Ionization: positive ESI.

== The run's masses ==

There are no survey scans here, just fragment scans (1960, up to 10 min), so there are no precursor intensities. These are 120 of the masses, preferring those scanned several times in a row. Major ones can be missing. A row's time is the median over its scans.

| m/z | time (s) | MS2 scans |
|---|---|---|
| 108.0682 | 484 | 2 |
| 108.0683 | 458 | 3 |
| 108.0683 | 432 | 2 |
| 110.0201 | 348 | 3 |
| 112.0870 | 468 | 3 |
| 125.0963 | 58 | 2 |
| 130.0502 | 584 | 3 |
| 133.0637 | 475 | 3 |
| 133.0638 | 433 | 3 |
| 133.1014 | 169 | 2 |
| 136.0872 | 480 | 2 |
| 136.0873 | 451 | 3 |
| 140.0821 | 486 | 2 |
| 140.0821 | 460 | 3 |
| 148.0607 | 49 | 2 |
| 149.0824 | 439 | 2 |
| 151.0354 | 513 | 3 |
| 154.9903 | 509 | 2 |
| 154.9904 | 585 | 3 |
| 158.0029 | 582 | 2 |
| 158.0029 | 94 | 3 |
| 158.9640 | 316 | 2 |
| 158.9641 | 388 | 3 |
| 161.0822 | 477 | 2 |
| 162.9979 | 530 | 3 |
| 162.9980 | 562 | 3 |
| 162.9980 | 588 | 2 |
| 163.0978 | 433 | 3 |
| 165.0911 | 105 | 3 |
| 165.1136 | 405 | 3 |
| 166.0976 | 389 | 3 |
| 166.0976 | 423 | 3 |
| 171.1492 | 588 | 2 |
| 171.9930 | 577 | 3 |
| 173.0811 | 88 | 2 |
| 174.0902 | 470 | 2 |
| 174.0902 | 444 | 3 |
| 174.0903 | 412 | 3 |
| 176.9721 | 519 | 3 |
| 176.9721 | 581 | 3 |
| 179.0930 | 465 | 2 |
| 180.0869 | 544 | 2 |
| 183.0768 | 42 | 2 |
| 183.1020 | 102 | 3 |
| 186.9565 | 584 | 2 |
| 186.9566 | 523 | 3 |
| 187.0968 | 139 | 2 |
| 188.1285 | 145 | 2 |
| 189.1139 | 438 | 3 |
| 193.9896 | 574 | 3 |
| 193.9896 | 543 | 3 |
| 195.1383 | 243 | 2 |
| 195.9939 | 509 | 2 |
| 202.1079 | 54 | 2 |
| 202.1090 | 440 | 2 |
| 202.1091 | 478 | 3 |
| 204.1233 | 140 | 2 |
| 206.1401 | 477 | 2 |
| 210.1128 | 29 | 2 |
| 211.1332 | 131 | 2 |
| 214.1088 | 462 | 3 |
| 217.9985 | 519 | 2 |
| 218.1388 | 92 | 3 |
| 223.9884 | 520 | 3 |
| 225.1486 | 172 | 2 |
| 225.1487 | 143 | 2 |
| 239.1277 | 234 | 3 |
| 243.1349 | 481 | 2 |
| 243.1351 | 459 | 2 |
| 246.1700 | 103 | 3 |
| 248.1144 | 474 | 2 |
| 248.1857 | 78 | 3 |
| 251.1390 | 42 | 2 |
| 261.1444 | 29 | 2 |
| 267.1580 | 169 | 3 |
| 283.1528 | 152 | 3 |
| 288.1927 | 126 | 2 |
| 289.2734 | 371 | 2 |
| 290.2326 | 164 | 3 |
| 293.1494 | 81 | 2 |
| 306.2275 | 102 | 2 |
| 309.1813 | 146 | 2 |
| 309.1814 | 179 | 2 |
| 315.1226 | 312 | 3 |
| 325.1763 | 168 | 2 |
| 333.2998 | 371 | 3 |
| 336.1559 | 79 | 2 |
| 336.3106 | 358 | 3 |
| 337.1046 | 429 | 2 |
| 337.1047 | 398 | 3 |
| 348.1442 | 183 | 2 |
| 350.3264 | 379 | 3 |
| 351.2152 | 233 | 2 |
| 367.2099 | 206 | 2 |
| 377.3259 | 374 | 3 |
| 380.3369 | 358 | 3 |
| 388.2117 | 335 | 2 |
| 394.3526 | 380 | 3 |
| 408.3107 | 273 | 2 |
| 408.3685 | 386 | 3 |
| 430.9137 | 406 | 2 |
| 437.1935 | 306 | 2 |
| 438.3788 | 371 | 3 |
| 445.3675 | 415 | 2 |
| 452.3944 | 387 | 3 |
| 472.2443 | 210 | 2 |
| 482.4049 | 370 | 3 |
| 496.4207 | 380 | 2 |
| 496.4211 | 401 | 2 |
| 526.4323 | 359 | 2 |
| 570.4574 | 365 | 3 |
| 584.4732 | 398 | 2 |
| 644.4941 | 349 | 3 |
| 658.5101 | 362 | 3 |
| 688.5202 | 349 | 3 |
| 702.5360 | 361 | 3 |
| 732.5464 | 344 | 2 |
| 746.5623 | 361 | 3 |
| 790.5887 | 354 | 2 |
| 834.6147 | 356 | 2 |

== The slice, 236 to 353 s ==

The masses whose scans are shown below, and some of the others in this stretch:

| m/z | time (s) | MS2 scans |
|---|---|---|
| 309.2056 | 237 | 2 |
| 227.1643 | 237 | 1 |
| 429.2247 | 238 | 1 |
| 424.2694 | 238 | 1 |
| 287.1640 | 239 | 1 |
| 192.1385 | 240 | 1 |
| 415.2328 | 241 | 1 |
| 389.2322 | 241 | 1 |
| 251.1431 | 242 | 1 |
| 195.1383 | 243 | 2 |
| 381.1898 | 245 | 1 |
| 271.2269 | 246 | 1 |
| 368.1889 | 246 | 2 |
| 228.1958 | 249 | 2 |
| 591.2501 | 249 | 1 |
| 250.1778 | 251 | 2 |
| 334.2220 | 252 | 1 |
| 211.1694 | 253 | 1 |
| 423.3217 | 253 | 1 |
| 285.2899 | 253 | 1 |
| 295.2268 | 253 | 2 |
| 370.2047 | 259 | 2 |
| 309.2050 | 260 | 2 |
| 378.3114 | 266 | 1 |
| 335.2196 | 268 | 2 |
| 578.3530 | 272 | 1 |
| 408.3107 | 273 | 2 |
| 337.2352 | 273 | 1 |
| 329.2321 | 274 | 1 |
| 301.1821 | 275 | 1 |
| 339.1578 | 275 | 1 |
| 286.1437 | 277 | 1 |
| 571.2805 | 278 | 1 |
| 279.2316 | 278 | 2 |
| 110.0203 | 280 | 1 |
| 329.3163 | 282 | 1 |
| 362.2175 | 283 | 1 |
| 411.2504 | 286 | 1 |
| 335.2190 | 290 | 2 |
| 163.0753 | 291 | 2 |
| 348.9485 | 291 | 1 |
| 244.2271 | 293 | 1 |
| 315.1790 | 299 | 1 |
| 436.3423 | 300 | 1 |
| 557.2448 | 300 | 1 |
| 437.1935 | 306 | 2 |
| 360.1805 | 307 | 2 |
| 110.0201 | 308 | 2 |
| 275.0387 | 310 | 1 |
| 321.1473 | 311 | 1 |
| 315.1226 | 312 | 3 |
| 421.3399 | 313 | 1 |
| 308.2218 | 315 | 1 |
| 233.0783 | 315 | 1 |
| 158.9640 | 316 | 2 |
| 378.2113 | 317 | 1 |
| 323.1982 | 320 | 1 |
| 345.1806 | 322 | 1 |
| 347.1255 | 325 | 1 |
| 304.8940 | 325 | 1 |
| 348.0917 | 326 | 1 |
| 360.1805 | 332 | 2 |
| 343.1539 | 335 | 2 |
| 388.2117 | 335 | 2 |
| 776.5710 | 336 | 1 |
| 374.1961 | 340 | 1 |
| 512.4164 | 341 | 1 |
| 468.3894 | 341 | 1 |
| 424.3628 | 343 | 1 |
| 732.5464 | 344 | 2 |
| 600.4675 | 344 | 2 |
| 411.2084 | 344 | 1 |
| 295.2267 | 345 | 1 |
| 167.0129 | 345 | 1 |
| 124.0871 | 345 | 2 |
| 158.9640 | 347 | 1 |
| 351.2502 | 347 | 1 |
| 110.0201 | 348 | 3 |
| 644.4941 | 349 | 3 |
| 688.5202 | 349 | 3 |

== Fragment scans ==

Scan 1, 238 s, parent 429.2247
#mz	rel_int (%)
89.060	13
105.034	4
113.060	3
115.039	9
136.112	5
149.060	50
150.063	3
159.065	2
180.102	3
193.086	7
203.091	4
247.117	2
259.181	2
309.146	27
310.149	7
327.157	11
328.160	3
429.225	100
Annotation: C23H34NaO6+; most likely C23H34O6 as [M+Na]+. No structure assigned. Another ion of the same compound would help confirm this. Confidence 0.92.

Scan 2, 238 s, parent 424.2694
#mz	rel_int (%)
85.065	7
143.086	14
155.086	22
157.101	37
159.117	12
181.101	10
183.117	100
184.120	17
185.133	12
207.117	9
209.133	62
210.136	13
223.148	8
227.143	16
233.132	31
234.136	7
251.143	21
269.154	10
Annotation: Comes out with scan 1, and together they fit one molecule, C23H34O6, as [M+Na]+ there and [M+NH4]+ here. Assigned product ions: 233.132 C18H17+, 227.143 C16H19O+, 209.133 C16H17+, 183.117 C14H15+, 157.101 C12H13+, 155.086 C12H11+. [M+NH4]+ of C23H34O6; a weak lead is pravastatin lactone, CCC(C)C(=O)OC1CC(O)C=C2C=CC(C)C(CCC3CC(O)CC(=O)O3)C21 or something close to it. Confidence 0.51.
Structure candidates for C23H34O6 [M+NH4]+, most likely first: pravastatin lactone, CCC(C)C(=O)OC1CC(O)C=C2C=CC(C)C(CCC3CC(O)CC(=O)O3)C21: 11%; CC(C)CC(=O)OC1CC(O)C=C2C=CC(C)C(CCC3CC(O)CC(=O)O3)C21: 6%; CCC(C)C(=O)OC1CC(O)C=C2C=CC(C)C(CCC(O)CC=CC(=O)O)C21: 3%; CCC(C)C(=O)OC1CC=CC2=CC(O)C(C)C(CCC3CC(O)CC(=O)O3)C21: 3%; something else: 77%

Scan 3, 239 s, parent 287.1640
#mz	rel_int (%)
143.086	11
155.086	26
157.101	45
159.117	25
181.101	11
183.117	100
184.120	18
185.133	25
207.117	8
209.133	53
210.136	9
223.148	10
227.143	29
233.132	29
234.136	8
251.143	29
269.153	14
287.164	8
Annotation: Assigned ions: 251.143 C18H19O+, 233.132 C18H17+, 227.143 C16H19O+, 209.133 C16H17+, 183.117 C14H15+, 157.101 C12H13+. The ion is C18H23O3+. Confidence 1.00.

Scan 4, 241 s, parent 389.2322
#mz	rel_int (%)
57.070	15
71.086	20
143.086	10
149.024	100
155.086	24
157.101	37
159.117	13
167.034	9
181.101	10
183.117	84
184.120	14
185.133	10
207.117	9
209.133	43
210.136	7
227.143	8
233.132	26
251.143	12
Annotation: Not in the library, but it fragments like Mevastatin (CCC(C)C(=O)OC1CCC=C2C=CC(C)C(CCC3CC(O)CC(=O)O3)C21) offset by -2.0157 = -H2. Likely C23H32O5, observed as [M+H]+. The formula is firmer than the structure.

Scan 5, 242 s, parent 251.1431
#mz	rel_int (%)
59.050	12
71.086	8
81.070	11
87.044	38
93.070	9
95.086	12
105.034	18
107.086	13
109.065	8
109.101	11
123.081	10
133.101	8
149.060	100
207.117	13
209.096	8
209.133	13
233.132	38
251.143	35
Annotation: Losses from the precursor: H2O to 233.132, C2H2O to 209.133. Peaks explained: 233.132 C18H17+, 207.117 C16H15+, 105.034 C7H5O+. Tentative composition C18H19O+. Confidence 0.59.

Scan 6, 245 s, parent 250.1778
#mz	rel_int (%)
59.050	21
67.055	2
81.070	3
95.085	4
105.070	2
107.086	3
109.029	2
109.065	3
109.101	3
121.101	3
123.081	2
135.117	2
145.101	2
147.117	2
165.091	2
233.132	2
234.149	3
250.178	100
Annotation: [M+Na]+ of C13H25NO2; a weak lead is 13-aminotridec-8-enoic acid, NCCCCC=CCCCCCCC(=O)O or something close to it. Confidence 0.61. Class: Fatty Acyls. Another ion of the same compound would help confirm this.

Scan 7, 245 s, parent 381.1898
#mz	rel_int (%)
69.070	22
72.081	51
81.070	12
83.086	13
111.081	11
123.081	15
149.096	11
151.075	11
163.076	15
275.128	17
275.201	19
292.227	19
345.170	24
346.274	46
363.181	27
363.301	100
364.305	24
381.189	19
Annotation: Losses from the precursor: 2 H2O to 345.170. Small ions: 123.081 C8H11O+, 83.086 C6H11+, 81.070 C6H9+, 72.081 C4H10N+, 69.070 C5H9+.

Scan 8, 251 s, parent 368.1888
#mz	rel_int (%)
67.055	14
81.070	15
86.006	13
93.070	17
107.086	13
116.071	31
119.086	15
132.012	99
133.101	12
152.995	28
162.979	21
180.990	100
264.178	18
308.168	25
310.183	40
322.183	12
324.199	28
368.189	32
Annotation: Losses from the precursor: CO2 to 324.199, CH2O2 to 322.183, C2H4O2 to 308.168. C19H30NO4S+; most likely C19H29NO4S as [M+H]+. No structure assigned. A better scan would help confirm this. Confidence 0.75.

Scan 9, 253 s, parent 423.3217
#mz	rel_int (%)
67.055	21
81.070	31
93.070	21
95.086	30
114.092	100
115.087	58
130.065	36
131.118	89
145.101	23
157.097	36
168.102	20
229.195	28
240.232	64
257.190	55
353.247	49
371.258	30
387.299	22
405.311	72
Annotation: C24H43N2O4+; most likely C24H42N2O4 as [M+H]+. No structure assigned. Confidence 0.85.

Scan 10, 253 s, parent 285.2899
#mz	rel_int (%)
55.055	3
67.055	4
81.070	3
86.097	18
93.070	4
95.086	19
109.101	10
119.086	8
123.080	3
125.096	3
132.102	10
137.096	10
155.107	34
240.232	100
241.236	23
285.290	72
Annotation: C17H37N2O+; most likely C17H36N2O as [M+H]+. No structure assigned. Confidence 0.98.

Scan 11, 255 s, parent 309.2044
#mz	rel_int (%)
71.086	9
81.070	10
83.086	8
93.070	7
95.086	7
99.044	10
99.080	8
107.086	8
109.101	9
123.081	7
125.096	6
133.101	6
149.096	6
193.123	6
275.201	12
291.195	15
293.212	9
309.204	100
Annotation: Losses from the precursor: H2O to 291.195. Small ions: 109.101 C8H13+, 99.044 C5H7O2+, 83.086 C6H11+, 81.070 C6H9+, 71.086 C5H11+.

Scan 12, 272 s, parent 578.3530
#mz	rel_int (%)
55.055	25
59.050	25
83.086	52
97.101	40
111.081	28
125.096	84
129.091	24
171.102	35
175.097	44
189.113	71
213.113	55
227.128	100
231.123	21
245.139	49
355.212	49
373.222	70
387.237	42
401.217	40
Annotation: Fragments: 227.128 C12H19O4+, 125.096 C8H13O+. Tentative composition C28H52NO11+.

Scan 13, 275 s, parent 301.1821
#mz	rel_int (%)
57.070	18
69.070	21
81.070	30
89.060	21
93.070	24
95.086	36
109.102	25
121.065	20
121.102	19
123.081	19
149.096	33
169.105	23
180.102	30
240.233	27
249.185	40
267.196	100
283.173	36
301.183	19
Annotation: Losses from the precursor: H2S to 267.196. Candidate ion formulas, none certain: C16H29O3S+, score 0.74. Assuming C16H29O3S+: fragment formulas: 283.173 C16H27O2S+, 267.196 C16H27O3+, 249.185 C16H25O2+, 149.096 C10H13O+, 95.086 C7H11+, 81.070 C6H9+.

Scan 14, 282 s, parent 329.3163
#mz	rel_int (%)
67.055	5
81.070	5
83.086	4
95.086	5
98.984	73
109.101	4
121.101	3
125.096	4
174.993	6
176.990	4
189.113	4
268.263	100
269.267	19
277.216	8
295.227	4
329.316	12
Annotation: [M+H]+ of C19H40N2O2; a weak lead is N,N-dimethyl-3-(tetradecanoylamino)propan-1-amine oxide, CCCCCCCCCCCCCC(=O)NCCC[N+](C)(C)[O-] or something close to it. Confidence 0.52.

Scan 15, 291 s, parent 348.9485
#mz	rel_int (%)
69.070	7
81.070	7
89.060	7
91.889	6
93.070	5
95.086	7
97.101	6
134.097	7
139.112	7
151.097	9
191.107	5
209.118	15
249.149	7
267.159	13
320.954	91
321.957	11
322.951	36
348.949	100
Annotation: Losses from the precursor: CO to 320.954. Small ions: 139.112 C9H15O+, 134.097 C9H12N+, 89.060 C4H9O2+, 81.070 C6H9+, 69.070 C5H9+.

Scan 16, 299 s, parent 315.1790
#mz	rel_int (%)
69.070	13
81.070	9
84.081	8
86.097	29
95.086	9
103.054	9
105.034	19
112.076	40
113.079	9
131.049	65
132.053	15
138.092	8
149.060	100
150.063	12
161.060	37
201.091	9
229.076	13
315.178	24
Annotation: Small ions: 112.076 C6H10NO+, 103.054 C8H7+, 95.086 C7H11+, 86.097 C5H12N+, 69.070 C5H9+. Commonly read as 86.097 (leucine or isoleucine immonium), though other structures fit.

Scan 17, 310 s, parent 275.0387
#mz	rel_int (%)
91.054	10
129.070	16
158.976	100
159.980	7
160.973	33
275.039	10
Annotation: Fragments: 158.976 C7H5Cl2+, 129.070 C10H9+. Tentative composition C16H13Cl2+. Confidence 0.80.

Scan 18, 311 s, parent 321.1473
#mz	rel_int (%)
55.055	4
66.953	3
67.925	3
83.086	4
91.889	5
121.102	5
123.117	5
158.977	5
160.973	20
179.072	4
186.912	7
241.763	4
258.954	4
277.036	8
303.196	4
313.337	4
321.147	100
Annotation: Small ions: 123.117 C9H15+, 121.102 C9H13+, 83.086 C6H11+, 55.055 C4H7+.

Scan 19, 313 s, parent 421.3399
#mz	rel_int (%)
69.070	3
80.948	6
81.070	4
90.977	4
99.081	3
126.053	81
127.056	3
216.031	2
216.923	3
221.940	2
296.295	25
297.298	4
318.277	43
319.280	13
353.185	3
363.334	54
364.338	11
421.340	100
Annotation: [M+Na]+ of C23H46N2O3; probably pendecamaine, CCCCCCCCCCCCCCCC(=O)NCCC[N+](C)(C)CC(=O)[O-] or a near isomer. Confidence 0.75.

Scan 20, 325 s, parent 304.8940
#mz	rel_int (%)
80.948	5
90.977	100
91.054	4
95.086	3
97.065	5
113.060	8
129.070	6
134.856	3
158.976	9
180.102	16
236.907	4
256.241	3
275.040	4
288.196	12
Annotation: Small ions: 97.065 C6H9O+.

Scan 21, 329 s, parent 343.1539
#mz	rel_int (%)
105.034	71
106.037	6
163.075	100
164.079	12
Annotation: [M+H]+ of C20H22O5; best candidate, uncertain: Di(propylene glycol) dibenzoate, CC(COCC(C)OC(=O)c1ccccc1)OC(=O)c1ccccc1. Confidence 0.61.
Structure candidates for C20H22O5 [M+H]+, most likely first: Di(propylene glycol) dibenzoate, CC(COCC(C)OC(=O)c1ccccc1)OC(=O)c1ccccc1: 61%; 2-(2-benzoyloxypropoxy)propyl benzoate, CC(COC(=O)c1ccccc1)OCC(C)OC(=O)c1ccccc1: 11%; 3-(3-benzoyloxypropoxy)propyl benzoate, O=C(OCCCOCCCOC(=O)c1ccccc1)c1ccccc1: 10%; 2-(1-benzoyloxypropan-2-yloxy)propyl benzoate, CC(COC(=O)c1ccccc1)OC(C)COC(=O)c1ccccc1: 9%; something else: 9%

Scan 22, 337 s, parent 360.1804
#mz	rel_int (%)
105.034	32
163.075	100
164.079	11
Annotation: Comes out with scan 21, and the two masses fit one molecule, C20H22O5, as [M+H]+ there and [M+NH4]+ here. Fragment formulas: 163.075 C10H11O2+, 105.034 C7H5O+. [M+NH4]+ of C20H22O5; best candidate, uncertain: Di(propylene glycol) dibenzoate, CC(COCC(C)OC(=O)c1ccccc1)OC(=O)c1ccccc1. Confidence 0.63. Class: Benzene and substituted derivatives.
Structure candidates for C20H22O5 [M+NH4]+, most likely first: Di(propylene glycol) dibenzoate, CC(COCC(C)OC(=O)c1ccccc1)OC(=O)c1ccccc1: 63%; 2-(2-benzoyloxypropoxy)propyl benzoate, CC(COC(=O)c1ccccc1)OCC(C)OC(=O)c1ccccc1: 14%; 2-(1-benzoyloxypropan-2-yloxy)propyl benzoate, CC(COC(=O)c1ccccc1)OC(C)COC(=O)c1ccccc1: 6%; 3-(3-benzoyloxypropoxy)propyl benzoate, O=C(OCCCOCCCOC(=O)c1ccccc1)c1ccccc1: 4%; something else: 13%

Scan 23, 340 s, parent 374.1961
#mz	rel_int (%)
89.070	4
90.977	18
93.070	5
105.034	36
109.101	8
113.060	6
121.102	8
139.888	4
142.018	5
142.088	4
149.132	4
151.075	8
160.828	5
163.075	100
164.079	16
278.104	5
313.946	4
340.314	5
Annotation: C21H28NO5+; most likely C21H24O5 as [M+NH4]+. No structure assigned. Confidence 0.85. Class: Benzene and substituted derivatives.
Structure candidates for C21H24O5 [M+NH4]+, most likely first: CC(COC(C)C(C)OC(=O)c1ccccc1)OC(=O)c1ccccc1 (in silico): 16%; something else: 84%

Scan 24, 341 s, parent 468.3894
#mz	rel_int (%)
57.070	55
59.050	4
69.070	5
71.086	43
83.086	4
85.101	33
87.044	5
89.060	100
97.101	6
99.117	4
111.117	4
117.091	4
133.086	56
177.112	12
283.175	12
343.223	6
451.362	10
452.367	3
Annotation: [M+NH4]+ of C24H50O7; a weak lead is Hexaethylene glycol monododecyl ether, CCCCCCCCCCCCOCCOCCOCCOCCOCCOCCO or something close to it. Confidence 0.56.

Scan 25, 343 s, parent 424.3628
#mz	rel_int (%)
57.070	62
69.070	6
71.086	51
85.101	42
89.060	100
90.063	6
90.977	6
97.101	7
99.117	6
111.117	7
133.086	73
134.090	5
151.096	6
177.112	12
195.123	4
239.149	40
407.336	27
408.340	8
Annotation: Losses from the precursor: NH3 to 407.336. [M+NH4]+ of C22H46O6; a weak lead is Laureth-5, CCCCCCCCCCCCOCCOCCOCCOCCOCCO or something close to it. Confidence 0.68. Class: Organooxygen compounds.

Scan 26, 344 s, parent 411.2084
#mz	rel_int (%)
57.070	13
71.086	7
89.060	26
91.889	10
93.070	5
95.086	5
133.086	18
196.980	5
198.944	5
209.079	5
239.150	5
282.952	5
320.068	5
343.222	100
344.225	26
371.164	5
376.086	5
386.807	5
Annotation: Small ions: 133.086 C6H13O3+, 95.086 C7H11+, 89.060 C4H9O2+, 71.086 C5H11+, 57.070 C4H9+. Commonly read as 133.086 (polyethylene glycol unit), 89.060 (polyethylene glycol unit), though other structures fit.

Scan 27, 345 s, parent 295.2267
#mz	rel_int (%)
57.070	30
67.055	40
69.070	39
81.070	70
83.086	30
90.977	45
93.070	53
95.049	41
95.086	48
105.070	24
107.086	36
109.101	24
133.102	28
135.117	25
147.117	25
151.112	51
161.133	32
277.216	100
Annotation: Losses from the precursor: H2O to 277.216. Assigned ions: 277.216 C18H29O2+, 93.070 C7H9+, 81.070 C6H9+. C18H31O3+; most likely C18H30O3 as [M+H]+. No structure assigned. Confidence 0.97. Class: Fatty Acyls.

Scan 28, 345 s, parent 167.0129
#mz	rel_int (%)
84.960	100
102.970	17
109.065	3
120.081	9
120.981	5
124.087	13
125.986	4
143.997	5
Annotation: Likely calcium adduct ion: CaC5H7N2O2+. Confidence 0.89.

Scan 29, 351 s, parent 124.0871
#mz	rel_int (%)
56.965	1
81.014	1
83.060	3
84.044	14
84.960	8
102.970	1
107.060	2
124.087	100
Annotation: Losses from the precursor: NH3 to 107.060. Tentative composition C6H10N3+.

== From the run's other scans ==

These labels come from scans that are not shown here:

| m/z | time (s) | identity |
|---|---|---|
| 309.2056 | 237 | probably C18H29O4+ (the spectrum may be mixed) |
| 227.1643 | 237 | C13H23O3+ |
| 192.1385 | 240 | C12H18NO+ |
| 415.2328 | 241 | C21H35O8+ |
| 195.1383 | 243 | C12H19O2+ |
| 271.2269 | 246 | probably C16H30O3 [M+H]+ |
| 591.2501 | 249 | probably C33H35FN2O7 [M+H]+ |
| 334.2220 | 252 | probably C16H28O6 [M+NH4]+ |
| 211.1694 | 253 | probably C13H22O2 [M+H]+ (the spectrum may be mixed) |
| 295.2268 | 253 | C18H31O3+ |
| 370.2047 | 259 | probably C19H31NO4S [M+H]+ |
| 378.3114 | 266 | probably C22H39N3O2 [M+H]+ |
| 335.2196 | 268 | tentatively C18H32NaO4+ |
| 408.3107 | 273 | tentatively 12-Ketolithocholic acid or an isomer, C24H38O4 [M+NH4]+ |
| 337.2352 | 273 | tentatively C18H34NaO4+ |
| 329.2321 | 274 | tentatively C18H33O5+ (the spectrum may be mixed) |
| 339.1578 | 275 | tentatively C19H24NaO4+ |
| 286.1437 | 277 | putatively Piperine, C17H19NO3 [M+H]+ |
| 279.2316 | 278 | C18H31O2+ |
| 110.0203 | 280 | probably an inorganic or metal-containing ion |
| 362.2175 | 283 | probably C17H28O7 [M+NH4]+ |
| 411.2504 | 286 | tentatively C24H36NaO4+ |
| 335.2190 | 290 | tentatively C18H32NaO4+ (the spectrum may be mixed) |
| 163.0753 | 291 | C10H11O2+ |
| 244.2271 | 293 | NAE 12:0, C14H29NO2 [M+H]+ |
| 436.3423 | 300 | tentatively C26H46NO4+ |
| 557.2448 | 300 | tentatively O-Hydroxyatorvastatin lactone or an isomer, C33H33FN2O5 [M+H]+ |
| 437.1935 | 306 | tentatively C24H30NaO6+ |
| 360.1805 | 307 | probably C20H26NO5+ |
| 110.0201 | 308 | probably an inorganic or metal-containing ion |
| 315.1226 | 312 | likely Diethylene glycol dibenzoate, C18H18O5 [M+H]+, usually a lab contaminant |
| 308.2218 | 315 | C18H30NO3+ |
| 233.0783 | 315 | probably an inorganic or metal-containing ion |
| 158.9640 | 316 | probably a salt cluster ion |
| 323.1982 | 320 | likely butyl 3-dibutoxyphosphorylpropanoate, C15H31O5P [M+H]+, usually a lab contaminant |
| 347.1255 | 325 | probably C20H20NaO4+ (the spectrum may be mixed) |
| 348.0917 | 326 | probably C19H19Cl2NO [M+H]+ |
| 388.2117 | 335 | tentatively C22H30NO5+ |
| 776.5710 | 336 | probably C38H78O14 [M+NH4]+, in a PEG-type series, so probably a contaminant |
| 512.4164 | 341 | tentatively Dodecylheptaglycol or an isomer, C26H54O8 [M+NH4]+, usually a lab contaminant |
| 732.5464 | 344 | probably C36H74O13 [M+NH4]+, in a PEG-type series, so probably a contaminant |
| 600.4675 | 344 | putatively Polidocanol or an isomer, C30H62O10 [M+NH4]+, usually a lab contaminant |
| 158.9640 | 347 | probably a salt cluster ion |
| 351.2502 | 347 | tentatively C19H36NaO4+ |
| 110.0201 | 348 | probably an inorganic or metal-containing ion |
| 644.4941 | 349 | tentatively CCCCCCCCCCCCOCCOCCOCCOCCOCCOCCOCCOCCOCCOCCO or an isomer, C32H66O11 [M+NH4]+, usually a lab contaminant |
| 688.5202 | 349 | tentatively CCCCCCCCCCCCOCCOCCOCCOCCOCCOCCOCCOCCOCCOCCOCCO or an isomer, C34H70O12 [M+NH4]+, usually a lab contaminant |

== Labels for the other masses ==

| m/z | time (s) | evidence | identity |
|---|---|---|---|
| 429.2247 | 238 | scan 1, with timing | probably [M+Na]+ of the molecule that gives 424.2694 (tentatively pravastatin lactone or an isomer) |
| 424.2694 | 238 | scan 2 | tentatively pravastatin lactone or an isomer, C23H34O6 [M+NH4]+ |
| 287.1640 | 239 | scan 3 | C18H23O3+ |
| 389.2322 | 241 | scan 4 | probably C23H32O5 [M+H]+ |
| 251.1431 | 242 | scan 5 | tentatively C18H19O+ |
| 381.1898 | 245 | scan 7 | no label |
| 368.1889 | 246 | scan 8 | probably C19H29NO4S [M+H]+ |
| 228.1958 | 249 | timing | probably [M+H]+ of the molecule that gives 250.1778 (tentatively 13-aminotridec-8-enoic acid or an isomer) |
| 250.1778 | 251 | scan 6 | tentatively 13-aminotridec-8-enoic acid or an isomer, C13H25NO2 [M+Na]+ |
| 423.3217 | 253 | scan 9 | probably C24H42N2O4 [M+H]+ |
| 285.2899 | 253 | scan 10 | probably C17H36N2O [M+H]+ |
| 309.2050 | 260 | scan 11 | no label |
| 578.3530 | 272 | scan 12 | tentatively C28H52NO11+ |
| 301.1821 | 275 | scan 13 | no label |
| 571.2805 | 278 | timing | probably [2M+H]+ of the molecule that gives 286.1437 (putatively Piperine) |
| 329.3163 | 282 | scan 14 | tentatively N,N-dimethyl-3-(tetradecanoylamino)propan-1-amine oxide or an isomer, C19H40N2O2 [M+H]+, usually a lab contaminant |
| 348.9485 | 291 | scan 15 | no label |
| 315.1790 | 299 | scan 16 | no label |
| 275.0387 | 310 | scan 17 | tentatively C16H13Cl2+ |
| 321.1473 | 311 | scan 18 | no label |
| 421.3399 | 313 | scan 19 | likely pendecamaine or an isomer, C23H46N2O3 [M+Na]+, usually a lab contaminant |
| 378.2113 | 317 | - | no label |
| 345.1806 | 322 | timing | probably [M+Na]+ of the molecule that gives 323.1982 (likely butyl 3-dibutoxyphosphorylpropanoate), usually a lab contaminant |
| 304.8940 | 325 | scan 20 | no label |
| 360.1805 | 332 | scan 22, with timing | probably [M+NH4]+ of the molecule that gives 343.1539 (tentatively Di(propylene glycol) dibenzoate), usually a lab contaminant |
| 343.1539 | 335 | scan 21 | tentatively Di(propylene glycol) dibenzoate, C20H22O5 [M+H]+, usually a lab contaminant |
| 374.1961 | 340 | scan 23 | probably C21H24O5 [M+NH4]+ |
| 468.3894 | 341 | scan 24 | tentatively Hexaethylene glycol monododecyl ether or an isomer, C24H50O7 [M+NH4]+, usually a lab contaminant |
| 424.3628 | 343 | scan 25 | tentatively Laureth-5 or an isomer, C22H46O6 [M+NH4]+, usually a lab contaminant |
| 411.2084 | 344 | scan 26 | no label |
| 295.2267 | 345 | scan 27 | probably C18H30O3 [M+H]+ |
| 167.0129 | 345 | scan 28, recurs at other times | probably a calcium adduct ion (perhaps background, or a peak's tail) |
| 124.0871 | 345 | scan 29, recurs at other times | tentatively C6H10N3+ (perhaps background, or a peak's tail) |

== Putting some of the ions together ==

- At 238 s, 2 masses probably come from one molecule, tentatively pravastatin lactone or an isomer (C23H34O6): 424.2694 [M+NH4]+ and 429.2247 [M+Na]+.
- At 251 s, 2 masses probably come from one molecule, tentatively 13-aminotridec-8-enoic acid or an isomer (C13H25NO2): 250.1778 [M+Na]+ and 228.1958 [M+H]+.
- At 277 s, 2 masses probably come from one molecule, putatively Piperine (C17H19NO3): 286.1437 [M+H]+ and 571.2805 [2M+H]+.
- At 320 s, 2 masses probably come from one molecule, likely butyl 3-dibutoxyphosphorylpropanoate (C15H31O5P), usually a lab contaminant: 323.1982 [M+H]+ and 345.1806 [M+Na]+.
- At 335 s, 2 masses probably come from one molecule, tentatively Di(propylene glycol) dibenzoate (C20H22O5), usually a lab contaminant: 343.1539 [M+H]+ and 360.1805 [M+NH4]+.